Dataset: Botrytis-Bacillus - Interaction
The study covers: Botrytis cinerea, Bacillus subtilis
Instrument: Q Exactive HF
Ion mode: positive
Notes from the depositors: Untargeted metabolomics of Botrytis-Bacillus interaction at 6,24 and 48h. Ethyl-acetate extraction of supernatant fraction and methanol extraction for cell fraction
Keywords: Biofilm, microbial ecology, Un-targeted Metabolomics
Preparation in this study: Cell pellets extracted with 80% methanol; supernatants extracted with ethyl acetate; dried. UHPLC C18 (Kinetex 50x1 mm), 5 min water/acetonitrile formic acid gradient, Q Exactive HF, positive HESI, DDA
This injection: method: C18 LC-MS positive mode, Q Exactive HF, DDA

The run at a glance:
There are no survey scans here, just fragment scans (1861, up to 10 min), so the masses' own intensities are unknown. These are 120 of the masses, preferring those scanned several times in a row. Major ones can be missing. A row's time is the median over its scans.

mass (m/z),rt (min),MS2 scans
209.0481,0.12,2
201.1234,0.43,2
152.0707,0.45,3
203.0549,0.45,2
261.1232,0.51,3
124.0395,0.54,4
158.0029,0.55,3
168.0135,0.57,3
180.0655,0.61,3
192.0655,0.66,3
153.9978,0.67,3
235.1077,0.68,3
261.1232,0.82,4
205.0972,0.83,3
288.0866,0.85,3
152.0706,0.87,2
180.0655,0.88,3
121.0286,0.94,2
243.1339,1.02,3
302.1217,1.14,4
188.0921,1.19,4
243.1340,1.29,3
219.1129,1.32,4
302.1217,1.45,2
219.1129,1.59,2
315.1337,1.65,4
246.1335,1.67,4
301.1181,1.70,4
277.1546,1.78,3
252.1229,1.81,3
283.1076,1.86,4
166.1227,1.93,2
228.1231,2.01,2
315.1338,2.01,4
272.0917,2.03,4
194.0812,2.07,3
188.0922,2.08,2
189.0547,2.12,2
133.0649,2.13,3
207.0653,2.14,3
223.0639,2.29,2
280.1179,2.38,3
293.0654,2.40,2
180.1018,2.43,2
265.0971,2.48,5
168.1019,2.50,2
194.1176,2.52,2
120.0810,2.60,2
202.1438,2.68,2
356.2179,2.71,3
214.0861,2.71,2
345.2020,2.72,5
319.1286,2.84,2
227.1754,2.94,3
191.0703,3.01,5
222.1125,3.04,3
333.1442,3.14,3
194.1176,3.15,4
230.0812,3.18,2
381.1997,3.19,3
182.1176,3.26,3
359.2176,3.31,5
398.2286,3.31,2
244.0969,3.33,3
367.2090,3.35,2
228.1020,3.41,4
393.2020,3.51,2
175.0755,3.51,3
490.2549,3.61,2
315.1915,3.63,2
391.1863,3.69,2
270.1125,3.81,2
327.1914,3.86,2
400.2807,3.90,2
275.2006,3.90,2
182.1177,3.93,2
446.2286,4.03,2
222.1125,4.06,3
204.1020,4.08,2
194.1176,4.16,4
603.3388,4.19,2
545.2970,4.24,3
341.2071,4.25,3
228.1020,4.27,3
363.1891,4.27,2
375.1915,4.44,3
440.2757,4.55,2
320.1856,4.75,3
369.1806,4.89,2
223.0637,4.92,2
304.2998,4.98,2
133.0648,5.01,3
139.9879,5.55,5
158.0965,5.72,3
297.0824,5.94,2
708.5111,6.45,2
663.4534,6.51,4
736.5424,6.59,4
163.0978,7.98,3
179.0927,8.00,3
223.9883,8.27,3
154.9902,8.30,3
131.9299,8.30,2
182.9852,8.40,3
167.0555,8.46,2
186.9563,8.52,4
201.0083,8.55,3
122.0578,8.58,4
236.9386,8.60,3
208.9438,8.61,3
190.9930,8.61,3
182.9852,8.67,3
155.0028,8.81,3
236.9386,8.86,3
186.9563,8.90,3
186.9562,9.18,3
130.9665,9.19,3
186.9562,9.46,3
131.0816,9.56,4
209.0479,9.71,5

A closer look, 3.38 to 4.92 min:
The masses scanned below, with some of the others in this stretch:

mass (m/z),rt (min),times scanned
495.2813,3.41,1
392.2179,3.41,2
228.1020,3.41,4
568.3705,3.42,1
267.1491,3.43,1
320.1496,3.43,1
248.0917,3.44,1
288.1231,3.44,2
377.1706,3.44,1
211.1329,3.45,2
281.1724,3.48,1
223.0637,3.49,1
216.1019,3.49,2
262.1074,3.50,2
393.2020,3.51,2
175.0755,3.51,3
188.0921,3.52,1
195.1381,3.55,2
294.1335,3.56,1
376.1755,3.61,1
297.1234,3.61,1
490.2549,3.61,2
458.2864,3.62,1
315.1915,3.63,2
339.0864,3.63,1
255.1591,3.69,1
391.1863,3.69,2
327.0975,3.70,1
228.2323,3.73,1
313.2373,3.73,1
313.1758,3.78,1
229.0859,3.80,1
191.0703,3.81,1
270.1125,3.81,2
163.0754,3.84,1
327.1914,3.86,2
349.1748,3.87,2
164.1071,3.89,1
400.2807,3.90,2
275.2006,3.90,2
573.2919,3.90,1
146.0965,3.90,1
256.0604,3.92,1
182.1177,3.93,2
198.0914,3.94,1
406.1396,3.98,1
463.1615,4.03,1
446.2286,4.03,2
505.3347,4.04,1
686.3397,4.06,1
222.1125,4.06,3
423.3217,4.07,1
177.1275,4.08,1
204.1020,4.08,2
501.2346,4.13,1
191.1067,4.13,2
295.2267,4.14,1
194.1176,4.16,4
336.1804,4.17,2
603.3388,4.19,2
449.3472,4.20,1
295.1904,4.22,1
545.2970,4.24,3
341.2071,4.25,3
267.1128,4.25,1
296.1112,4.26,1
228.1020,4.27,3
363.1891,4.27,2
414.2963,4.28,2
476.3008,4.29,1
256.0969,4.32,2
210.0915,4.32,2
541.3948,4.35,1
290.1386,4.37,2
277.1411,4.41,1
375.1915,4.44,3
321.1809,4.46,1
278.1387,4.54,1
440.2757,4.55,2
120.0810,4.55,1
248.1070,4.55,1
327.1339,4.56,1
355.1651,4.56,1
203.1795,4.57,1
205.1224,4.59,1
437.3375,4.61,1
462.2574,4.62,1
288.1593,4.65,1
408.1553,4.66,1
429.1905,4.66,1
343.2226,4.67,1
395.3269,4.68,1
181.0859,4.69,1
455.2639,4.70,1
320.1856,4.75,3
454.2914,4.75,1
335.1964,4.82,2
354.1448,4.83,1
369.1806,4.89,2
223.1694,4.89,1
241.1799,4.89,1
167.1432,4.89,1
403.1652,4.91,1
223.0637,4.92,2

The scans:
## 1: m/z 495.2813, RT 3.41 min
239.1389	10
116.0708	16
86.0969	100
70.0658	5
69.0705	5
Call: Ion formula probably C24H39N4O7+.
Annotated peaks: 69.0705 C5H9+ | 70.0658 C4H8N+ | 86.0969 C5H12N+ | 116.0708 C5H10NO2+ | 239.1389 C12H19N2O3+

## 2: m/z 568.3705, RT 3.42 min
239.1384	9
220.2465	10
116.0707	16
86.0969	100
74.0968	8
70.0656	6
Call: Low-mass fragments fit 116.0707 C5H10NO2+, 86.0969 C5H12N+, 74.0968 C4H12N+, 70.0656 C4H8N+. Ranked ion formulas (unconfirmed): C27H54NO11+, score 0.13. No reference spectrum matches.

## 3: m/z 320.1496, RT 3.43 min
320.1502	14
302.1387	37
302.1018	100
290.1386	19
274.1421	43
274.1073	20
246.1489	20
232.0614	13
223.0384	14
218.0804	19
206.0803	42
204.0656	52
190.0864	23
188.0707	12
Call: Ion formula C17H22NO5+; adduct and structure open.

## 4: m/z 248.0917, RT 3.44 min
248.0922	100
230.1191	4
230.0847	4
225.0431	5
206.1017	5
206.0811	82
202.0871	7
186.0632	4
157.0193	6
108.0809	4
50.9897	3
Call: Ion C13H14NO4+, likely [M+H]+ of C13H13NO4; structure open. A better scan would help confirm this.
Annotated peaks: 108.0809 C7H10N+ | 202.0871 C12H12NO2+ loss of CH2O2 | 206.0811 C11H12NO3+ loss of C2H2O | 248.0922 precursor

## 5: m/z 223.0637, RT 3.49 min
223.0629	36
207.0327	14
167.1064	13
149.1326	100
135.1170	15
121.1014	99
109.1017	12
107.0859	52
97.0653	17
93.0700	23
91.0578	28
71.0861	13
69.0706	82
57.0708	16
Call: Low-mass fragments fit 107.0859 C8H11+, 97.0653 C6H9O+, 93.0700 C7H9+, 71.0861 C5H11+. No confident formula. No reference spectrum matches.

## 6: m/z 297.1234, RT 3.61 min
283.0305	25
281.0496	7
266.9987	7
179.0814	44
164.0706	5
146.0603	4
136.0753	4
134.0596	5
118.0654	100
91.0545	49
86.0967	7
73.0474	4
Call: Ion C17H17N2O3+, likely [M+H]+ of C17H16N2O3; structure open.
Annotated peaks: 91.0545 C7H7+ | 118.0654 C8H8N+ | 134.0596 C8H8NO+ | 136.0753 C8H10NO+ | 146.0603 C9H8NO+ | 164.0706 C9H10NO2+ | 179.0814 C9H11N2O2+

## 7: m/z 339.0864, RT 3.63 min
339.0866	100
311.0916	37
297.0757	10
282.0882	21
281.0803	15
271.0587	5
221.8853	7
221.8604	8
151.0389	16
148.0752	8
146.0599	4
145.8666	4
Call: Ion formula probably C19H15O6+.

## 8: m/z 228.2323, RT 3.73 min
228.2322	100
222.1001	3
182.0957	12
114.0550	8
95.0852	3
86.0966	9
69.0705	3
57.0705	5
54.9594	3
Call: Ion formula probably C14H30NO+.

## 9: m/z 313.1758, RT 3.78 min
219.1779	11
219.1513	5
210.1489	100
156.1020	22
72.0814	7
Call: Ranked ion formulas (unconfirmed): C15H25N2O5+, score 0.52. Top candidate: [M+H]+ of C15H24N2O5. Assuming C15H25N2O5+: peaks explained: 210.1489 C12H20NO2+, 156.1020 C8H14NO2+, 72.0814 C4H10N+. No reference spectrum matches.

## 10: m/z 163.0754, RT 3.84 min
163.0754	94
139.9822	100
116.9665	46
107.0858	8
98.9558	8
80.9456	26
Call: Ion formula C10H11O2+; adduct and structure open. This ion alone may not settle the call. Some main peaks are unassigned, so the spectrum may be mixed.

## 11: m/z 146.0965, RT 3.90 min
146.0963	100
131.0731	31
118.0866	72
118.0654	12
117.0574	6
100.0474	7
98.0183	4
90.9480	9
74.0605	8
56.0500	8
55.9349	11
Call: Ion formula C10H12N+; adduct and structure open. Possibly formed in the source.

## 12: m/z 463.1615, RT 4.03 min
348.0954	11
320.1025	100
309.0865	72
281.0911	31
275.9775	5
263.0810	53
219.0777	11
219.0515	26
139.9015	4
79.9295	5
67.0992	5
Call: Ion C24H23N4O6+, likely [M+H]+ of C24H22N4O6; structure open.

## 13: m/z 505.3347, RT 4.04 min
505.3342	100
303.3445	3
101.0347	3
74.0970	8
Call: Ion formula C24H50NaO9+; adduct and structure open. This ion alone may not settle the call.

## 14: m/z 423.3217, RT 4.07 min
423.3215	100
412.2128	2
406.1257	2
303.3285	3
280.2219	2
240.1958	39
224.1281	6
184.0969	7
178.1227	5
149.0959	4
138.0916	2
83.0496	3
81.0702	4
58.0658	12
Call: Ion C24H43N2O4+, likely [M+H]+ of C24H42N2O4; structure open. Likely class: Carboxylic acids and derivatives.
Annotated peaks: 58.0658 C3H8N+ | 81.0702 C6H9+ | 83.0496 C5H7O+ | 138.0916 C8H12NO+ | 149.0959 C10H13O+ | 178.1227 C11H16NO+ | 184.0969 C9H14NO3+ | 224.1281 C12H18NO3+ | 240.1958 C14H26NO2+ | 423.3215 precursor
Structure candidates for C24H42N2O4 [M+H]+, most likely first: CC1(C)CC2(CC(C)(C)N1)OC1(CCCCCCCCCCC1)N(CC(=O)O)C2=O (in silico), p=15% | none of these, p=85%

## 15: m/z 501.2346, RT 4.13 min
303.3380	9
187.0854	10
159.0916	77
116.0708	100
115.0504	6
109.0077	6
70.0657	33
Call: Ion formula probably C25H33N4O7+.
Annotated peaks: 70.0657 C4H8N+ | 115.0504 C4H7N2O2+ | 116.0708 C5H10NO2+ | 159.0916 C10H11N2+

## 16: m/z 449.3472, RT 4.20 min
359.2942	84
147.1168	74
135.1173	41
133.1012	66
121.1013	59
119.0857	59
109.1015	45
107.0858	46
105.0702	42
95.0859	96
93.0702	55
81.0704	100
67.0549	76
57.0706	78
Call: Ion formula probably C24H49O7+. This ion alone may not settle the call.
Annotated peaks: 57.0706 C4H9+ | 67.0549 C5H7+ | 81.0704 C6H9+ | 93.0702 C7H9+ | 95.0859 C7H11+ | 105.0702 C8H9+ | 107.0858 C8H11+ | 109.1015 C8H13+ | 119.0857 C9H11+ | 121.1013 C9H13+ | 133.1012 C10H13+ | 135.1173 C10H15+ | 147.1168 C11H15+ | 359.2942 C24H39O2+

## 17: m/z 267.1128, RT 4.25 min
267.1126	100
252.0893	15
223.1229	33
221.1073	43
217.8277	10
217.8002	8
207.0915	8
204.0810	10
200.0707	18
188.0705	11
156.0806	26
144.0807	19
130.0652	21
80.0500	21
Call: Ion C16H15N2O2+, likely [M+H]+ of C16H14N2O2; structure open.
Annotated peaks: 80.0500 C5H6N+ | 130.0652 C9H8N+ | 144.0807 C10H10N+ | 156.0806 C11H10N+ | 188.0705 C11H10NO2+ loss of C5H5N | 200.0707 C12H10NO2+ loss of C4H5N | 204.0810 C15H10N+ loss of CH5NO2 | 207.0915 C14H11N2+ loss of C2H4O2 | 221.1073 C15H13N2+ loss of CH2O2 | 223.1229 C15H15N2+ loss of CO2 | 252.0893 C15H12N2O2+• | 267.1126 precursor
Structure candidates for C16H14N2O2 [M+H]+, most likely first: O=C(O)C1Cc2c([nH]c3ccccc23)C2C=CC=CN12 (in silico), p=13% | none of these, p=87%

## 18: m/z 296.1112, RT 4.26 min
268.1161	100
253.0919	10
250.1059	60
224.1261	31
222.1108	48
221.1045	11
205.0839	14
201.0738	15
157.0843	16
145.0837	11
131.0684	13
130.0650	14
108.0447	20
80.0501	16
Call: Ion formula C17H15N2O3+; adduct and structure open. The selected precursor is its M+1 isotope peak.

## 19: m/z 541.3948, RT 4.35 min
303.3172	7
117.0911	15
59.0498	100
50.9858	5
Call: Tentatively PPG (9), CC(O)COC(C)COC(C)COC(C)COC(C)COC(C)COC(C)COC(C)COC(C)CO (C27H56O10, [M+H]+). Likely class: Organooxygen compounds.
Annotated peaks: 59.0498 C3H7O+ | 117.0911 C6H13O2+
Structure candidates for C27H56O10 [M+H]+, most likely first: PPG (9), CC(O)COC(C)COC(C)COC(C)COC(C)COC(C)COC(C)COC(C)COC(C)CO, p=60% | none of these, p=40%

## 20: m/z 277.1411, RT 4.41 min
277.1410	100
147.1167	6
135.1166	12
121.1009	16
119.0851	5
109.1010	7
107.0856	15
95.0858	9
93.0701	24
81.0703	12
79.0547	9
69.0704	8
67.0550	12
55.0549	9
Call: Ion C14H22NaO4+, likely [M+Na]+ of C14H22O4; structure open.
Annotated peaks: 55.0549 C4H7+ | 67.0550 C5H7+ | 69.0704 C5H9+ | 79.0547 C6H7+ | 81.0703 C6H9+ | 93.0701 C7H9+ | 95.0858 C7H11+ | 107.0856 C8H11+ | 109.1010 C8H13+ | 119.0851 C9H11+ | 121.1009 C9H13+ | 135.1166 C10H15+ | 147.1167 C11H15+ | 277.1410 precursor

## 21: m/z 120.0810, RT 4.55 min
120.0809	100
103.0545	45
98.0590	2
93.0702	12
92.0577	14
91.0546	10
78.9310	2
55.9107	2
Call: Ion formula C8H10N+; adduct and structure open. Possibly formed in the source.
Annotated peaks: 91.0546 C7H7+ loss of CH3N | 93.0702 C7H9+ loss of HCN | 103.0545 C8H7+ loss of NH3 | 120.0809 precursor

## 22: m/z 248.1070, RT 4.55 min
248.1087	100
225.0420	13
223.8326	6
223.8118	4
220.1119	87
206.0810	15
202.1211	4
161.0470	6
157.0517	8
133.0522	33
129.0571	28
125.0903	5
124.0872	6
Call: Precursor loses CO to 220.1119. Ranked ion formulas (unconfirmed): C17H14NO+, score 0.91. Top candidate: [M+H]+ of C17H13NO. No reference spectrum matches.

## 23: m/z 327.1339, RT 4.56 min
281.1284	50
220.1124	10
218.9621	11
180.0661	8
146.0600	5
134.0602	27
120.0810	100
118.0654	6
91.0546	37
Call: Tentatively (2-(hydroxyimino)-3-phenylpropanoyl)-phenylalanine, O=C(NC(Cc1ccccc1)C(=O)O)C(Cc1ccccc1)=NO (C18H18N2O4, [M+H]+).
Annotated peaks: 91.0546 C7H7+ | 118.0654 C8H8N+ | 120.0810 C8H10N+ | 134.0602 C8H8NO+ | 146.0600 C9H8NO+ | 180.0661 C9H10NO3+ | 220.1124 C16H14N+ | 281.1284 C17H17N2O2+ loss of CH2O2
Structure candidates for C18H18N2O4 [M+H]+, most likely first: (2-(hydroxyimino)-3-phenylpropanoyl)-phenylalanine, O=C(NC(Cc1ccccc1)C(=O)O)C(Cc1ccccc1)=NO, p=67% | none of these, p=33%

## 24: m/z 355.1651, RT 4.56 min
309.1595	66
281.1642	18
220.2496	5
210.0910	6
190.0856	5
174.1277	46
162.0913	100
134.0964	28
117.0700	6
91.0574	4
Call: Ion C20H23N2O4+, likely [M+H]+ of C20H22N2O4; structure open. Likely class: Carboxylic acids and derivatives.
Annotated peaks: 117.0700 C9H9+ | 134.0964 C9H12N+ | 162.0913 C10H12NO+ | 174.1277 C12H16N+ | 190.0856 C11H12NO2+ | 210.0910 C14H12NO+ | 309.1595 C19H21N2O2+ loss of CH2O2

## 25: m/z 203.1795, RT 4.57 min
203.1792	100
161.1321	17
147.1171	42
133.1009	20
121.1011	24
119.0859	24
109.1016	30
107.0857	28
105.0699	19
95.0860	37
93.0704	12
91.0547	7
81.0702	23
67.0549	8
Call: Ion formula C15H23+; adduct and structure open.
Annotated peaks: 67.0549 C5H7+ | 81.0702 C6H9+ | 91.0547 C7H7+ | 93.0704 C7H9+ | 95.0860 C7H11+ | 105.0699 C8H9+ loss of C7H14 | 107.0857 C8H11+ loss of C7H12 | 109.1016 C8H13+ loss of C7H10 | 119.0859 C9H11+ loss of C6H12 | 121.1011 C9H13+ loss of C6H10 | 133.1009 C10H13+ loss of C5H10 | 147.1171 C11H15+ loss of C4H8 | 161.1321 C12H17+ loss of C3H6 | 203.1792 precursor

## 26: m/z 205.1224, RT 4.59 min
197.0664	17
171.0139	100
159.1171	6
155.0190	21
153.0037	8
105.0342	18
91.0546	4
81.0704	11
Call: Ion C13H17O2+, likely [M+H]+ of C13H16O2; structure open. Some main peaks are unassigned, so the spectrum may be mixed.

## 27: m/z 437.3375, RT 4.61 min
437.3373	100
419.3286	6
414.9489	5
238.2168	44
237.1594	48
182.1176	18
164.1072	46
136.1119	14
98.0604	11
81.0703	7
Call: Ion C25H45N2O4+, likely [M+H]+ of C25H44N2O4; structure open.
Annotated peaks: 81.0703 C6H9+ | 98.0604 C5H8NO+ | 136.1119 C9H14N+ | 164.1072 C10H14NO+ | 182.1176 C10H16NO2+ | 237.1594 C13H21N2O2+ | 238.2168 C15H28NO+ | 419.3286 C25H43N2O3+ loss of H2O | 437.3373 precursor

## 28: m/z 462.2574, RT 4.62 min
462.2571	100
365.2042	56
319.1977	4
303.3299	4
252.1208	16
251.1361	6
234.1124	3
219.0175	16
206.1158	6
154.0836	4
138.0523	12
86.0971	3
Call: Ion C22H37N3NaO6+, likely [M+Na]+ of C22H37N3O6; structure open. Likely class: Carboxylic acids and derivatives.
Annotated peaks: 86.0971 C5H12N+ | 138.0523 C5H9NNaO2+ | 154.0836 C6H13NNaO2+ | 206.1158 C10H17NNaO2+ | 234.1124 C13H16NO3+ | 252.1208 C11H19NNaO4+ | 462.2571 precursor

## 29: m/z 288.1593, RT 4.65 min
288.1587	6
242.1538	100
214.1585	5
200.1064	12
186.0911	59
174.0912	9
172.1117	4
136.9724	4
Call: Ion C17H22NO3+, likely [M+H]+ of C17H21NO3; structure open. Likely class: Carboxylic acids and derivatives.
Annotated peaks: 172.1117 C12H14N+ | 174.0912 C11H12NO+ | 186.0911 C12H12NO+ | 200.1064 C13H14NO+ loss of C4H8O2 | 214.1585 C15H20N+ loss of C2H2O3 | 242.1538 C16H20NO+ loss of CH2O2 | 288.1587 precursor

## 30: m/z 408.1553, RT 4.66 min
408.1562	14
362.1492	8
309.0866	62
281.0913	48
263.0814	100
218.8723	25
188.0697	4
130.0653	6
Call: Ion C22H22N3O5+, likely [M+H]+ of C22H21N3O5; structure open.
Annotated peaks: 130.0653 C9H8N+ | 263.0814 C16H11N2O2+ | 309.0866 C17H13N2O4+ loss of C5H9NO | 408.1562 precursor
Structure candidates for C22H21N3O5 [M+H]+, most likely first: CC(C)C(NC(=O)c1cc2c([nH]c3ccccc32)c(-c2ccc(CO)o2)n1)C(=O)O (in silico), p=23% | none of these, p=77%

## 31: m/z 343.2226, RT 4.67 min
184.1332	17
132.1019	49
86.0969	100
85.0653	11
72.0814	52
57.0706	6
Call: Ion C17H31N2O5+, likely [M+H]+ of C17H30N2O5; structure open. Likely class: Carboxylic acids and derivatives.
Annotated peaks: 57.0706 C4H9+ | 72.0814 C4H10N+ | 85.0653 C5H9O+ | 86.0969 C5H12N+ | 132.1019 C6H14NO2+ | 184.1332 C10H18NO2+

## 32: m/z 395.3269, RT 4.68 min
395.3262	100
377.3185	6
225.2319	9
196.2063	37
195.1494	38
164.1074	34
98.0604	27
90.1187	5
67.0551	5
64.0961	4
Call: Ion formula probably C23H43N2O3+.
Annotated peaks: 67.0551 C5H7+ | 98.0604 C5H8NO+ | 164.1074 C10H14NO+ | 195.1494 C11H19N2O+ | 196.2063 C13H26N+ | 395.3262 precursor

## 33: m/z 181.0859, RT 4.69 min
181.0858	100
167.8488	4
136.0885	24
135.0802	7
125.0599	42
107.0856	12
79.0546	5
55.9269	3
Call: Ion formula C10H13O3+; adduct and structure open.
Annotated peaks: 79.0546 C6H7+ | 107.0856 C8H11+ loss of C2H2O3 | 125.0599 C7H9O2+ loss of C3H4O | 135.0802 C9H11O+ loss of CH2O2 | 136.0885 C9H12O+• | 181.0858 precursor

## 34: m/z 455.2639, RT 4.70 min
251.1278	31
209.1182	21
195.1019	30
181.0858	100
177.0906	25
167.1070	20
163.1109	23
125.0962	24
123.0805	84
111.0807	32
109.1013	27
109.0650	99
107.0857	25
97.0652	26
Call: Ion formula C24H39O8+; adduct and structure open.
Annotated peaks: 97.0652 C6H9O+ | 107.0857 C8H11+ | 109.0650 C7H9O+ | 109.1013 C8H13+ | 111.0807 C7H11O+ | 123.0805 C8H11O+ | 125.0962 C8H13O+ | 167.1070 C10H15O2+ | 177.0906 C11H13O2+ | 181.0858 C10H13O3+ | 195.1019 C11H15O3+ | 209.1182 C12H17O3+ | 251.1278 C14H19O4+

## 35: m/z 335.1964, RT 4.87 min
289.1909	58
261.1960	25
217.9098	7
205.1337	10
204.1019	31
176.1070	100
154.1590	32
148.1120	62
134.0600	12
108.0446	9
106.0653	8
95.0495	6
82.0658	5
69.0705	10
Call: Ion C18H27N2O4+, likely [M+H]+ of C18H26N2O4; structure open. Likely class: Carboxylic acids and derivatives.
Annotated peaks: 69.0705 C5H9+ | 82.0658 C5H8N+ | 95.0495 C6H7O+ | 106.0653 C7H8N+ | 108.0446 C6H6NO+ | 134.0600 C8H8NO+ | 148.1120 C10H14N+ | 154.1590 C10H20N+ | 176.1070 C11H14NO+ | 204.1019 C12H14NO2+ | 205.1337 C12H17N2O+ | 261.1960 C16H25N2O+ loss of C2H2O3 | 289.1909 C17H25N2O2+ loss of CH2O2

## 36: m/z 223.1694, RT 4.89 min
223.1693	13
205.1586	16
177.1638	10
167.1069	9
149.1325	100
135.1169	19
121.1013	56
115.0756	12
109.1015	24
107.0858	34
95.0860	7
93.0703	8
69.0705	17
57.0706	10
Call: Ion formula C14H23O2+; adduct and structure open.
Annotated peaks: 57.0706 C4H9+ | 69.0705 C5H9+ | 93.0703 C7H9+ | 95.0860 C7H11+ | 107.0858 C8H11+ | 109.1015 C8H13+ | 115.0756 C6H11O2+ | 121.1013 C9H13+ | 135.1169 C10H15+ loss of C4H8O2 | 149.1325 C11H17+ loss of C3H6O2 | 167.1069 C10H15O2+ loss of C4H8 | 177.1638 C13H21+ loss of CH2O2 | 205.1586 C14H21O+ loss of H2O | 223.1693 precursor

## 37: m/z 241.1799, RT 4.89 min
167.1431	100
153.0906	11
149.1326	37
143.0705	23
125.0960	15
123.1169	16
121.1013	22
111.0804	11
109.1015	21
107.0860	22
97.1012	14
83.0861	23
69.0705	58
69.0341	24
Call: Ion formula C14H25O3+; adduct and structure open.
Annotated peaks: 69.0341 C4H5O+ | 69.0705 C5H9+ | 83.0861 C6H11+ | 97.1012 C7H13+ | 107.0860 C8H11+ | 109.1015 C8H13+ | 111.0804 C7H11O+ | 121.1013 C9H13+ | 123.1169 C9H15+ | 125.0960 C8H13O+ | 143.0705 C7H11O3+ loss of C7H14 | 149.1326 C11H17+ loss of C3H8O3 | 153.0906 C9H13O2+ loss of C5H12O | 167.1431 C11H19O+ loss of C3H6O2

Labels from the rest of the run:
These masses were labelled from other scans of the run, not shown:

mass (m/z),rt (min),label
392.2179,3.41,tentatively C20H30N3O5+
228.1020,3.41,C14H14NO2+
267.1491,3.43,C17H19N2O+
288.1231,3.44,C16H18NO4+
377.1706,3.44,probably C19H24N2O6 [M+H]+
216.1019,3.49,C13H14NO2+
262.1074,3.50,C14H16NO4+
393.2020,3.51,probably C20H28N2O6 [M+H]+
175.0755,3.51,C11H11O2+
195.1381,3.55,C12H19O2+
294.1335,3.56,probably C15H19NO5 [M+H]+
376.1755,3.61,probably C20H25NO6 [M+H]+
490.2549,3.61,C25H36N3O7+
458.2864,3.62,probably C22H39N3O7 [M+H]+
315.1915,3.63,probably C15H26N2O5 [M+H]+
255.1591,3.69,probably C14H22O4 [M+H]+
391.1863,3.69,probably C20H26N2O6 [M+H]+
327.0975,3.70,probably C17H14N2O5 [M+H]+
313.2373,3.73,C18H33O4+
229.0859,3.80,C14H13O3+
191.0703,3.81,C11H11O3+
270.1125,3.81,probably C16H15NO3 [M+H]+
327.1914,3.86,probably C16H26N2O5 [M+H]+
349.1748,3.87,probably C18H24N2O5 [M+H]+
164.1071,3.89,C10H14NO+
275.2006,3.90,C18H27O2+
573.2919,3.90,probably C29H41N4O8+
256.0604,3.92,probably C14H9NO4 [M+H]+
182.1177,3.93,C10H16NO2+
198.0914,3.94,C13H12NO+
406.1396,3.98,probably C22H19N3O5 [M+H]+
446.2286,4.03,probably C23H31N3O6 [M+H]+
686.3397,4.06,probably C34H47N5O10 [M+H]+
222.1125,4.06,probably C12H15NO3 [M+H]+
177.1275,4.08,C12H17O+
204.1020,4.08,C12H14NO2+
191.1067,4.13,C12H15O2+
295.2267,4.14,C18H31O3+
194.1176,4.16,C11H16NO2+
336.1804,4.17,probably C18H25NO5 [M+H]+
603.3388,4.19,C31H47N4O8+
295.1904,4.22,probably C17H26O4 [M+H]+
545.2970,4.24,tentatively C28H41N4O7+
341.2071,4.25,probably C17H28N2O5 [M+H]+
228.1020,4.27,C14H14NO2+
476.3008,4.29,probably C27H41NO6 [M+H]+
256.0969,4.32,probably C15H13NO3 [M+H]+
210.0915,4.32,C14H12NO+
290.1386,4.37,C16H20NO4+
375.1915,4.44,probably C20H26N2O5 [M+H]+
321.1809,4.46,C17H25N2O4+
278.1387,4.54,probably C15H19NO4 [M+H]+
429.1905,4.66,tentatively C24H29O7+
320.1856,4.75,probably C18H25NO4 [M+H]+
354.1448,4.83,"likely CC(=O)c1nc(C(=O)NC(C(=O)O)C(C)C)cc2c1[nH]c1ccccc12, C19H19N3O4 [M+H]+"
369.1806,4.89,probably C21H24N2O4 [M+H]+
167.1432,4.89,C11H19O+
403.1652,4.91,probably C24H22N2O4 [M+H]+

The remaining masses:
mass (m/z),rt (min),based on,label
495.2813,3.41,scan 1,tentatively C24H39N4O7+
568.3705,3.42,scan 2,unknown
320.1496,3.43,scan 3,probably C17H22NO5+
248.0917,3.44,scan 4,probably C13H13NO4 [M+H]+
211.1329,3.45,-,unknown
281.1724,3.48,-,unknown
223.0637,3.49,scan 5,unknown
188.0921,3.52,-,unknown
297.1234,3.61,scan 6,probably C17H16N2O3 [M+H]+
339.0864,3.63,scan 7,tentatively C19H15O6+
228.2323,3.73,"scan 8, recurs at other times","tentatively C14H30NO+ (perhaps background, or a peak's tail)"
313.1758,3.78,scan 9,unknown
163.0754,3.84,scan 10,probably C10H11O2+ (the spectrum may be mixed)
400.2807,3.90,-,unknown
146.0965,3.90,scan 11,probably C10H12N+
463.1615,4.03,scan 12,probably C24H22N4O6 [M+H]+
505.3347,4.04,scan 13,probably C24H50NaO9+
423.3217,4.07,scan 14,probably C24H42N2O4 [M+H]+
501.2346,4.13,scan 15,tentatively C25H33N4O7+
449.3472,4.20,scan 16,tentatively C24H49O7+
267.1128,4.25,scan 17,probably C16H14N2O2 [M+H]+
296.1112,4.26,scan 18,perhaps an isotope peak of C17H15N2O3+
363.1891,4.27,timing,probably [M+Na]+ of the molecule that gives 341.2071 (C17H28N2O5)
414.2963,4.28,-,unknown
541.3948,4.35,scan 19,"tentatively PPG (9), C27H56O10 [M+H]+, usually a lab contaminant"
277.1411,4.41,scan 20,probably C14H22O4 [M+Na]+
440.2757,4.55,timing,probably [M+H]+ of the molecule that gives 462.2574 (C22H37N3O6)
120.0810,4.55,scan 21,C8H10N+
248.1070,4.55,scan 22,unknown
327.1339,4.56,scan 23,"tentatively (2-(hydroxyimino)-3-phenylpropanoyl)-phenylalanine, C18H18N2O4 [M+H]+"
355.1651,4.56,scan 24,probably C20H22N2O4 [M+H]+
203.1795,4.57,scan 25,C15H23+
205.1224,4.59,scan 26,probably C13H16O2 [M+H]+ (the spectrum may be mixed)
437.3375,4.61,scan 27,probably C25H44N2O4 [M+H]+
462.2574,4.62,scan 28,probably C22H37N3O6 [M+Na]+
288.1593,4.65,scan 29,probably C17H21NO3 [M+H]+
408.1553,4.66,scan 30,probably C22H21N3O5 [M+H]+
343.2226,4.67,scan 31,probably C17H30N2O5 [M+H]+
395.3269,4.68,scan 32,tentatively C23H43N2O3+
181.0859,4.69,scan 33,C10H13O3+
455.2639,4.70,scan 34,C24H39O8+
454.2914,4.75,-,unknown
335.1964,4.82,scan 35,probably C18H26N2O4 [M+H]+
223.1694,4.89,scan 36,C14H23O2+
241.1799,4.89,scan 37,C14H25O3+
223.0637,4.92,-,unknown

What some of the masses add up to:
- At 4.25 min, 2 masses probably come from one molecule, C17H28N2O5: 341.2071 [M+H]+ and 363.1891 [M+Na]+.
- At 4.62 min, 2 masses probably come from one molecule, C22H37N3O6: 462.2574 [M+Na]+ and 440.2757 [M+H]+.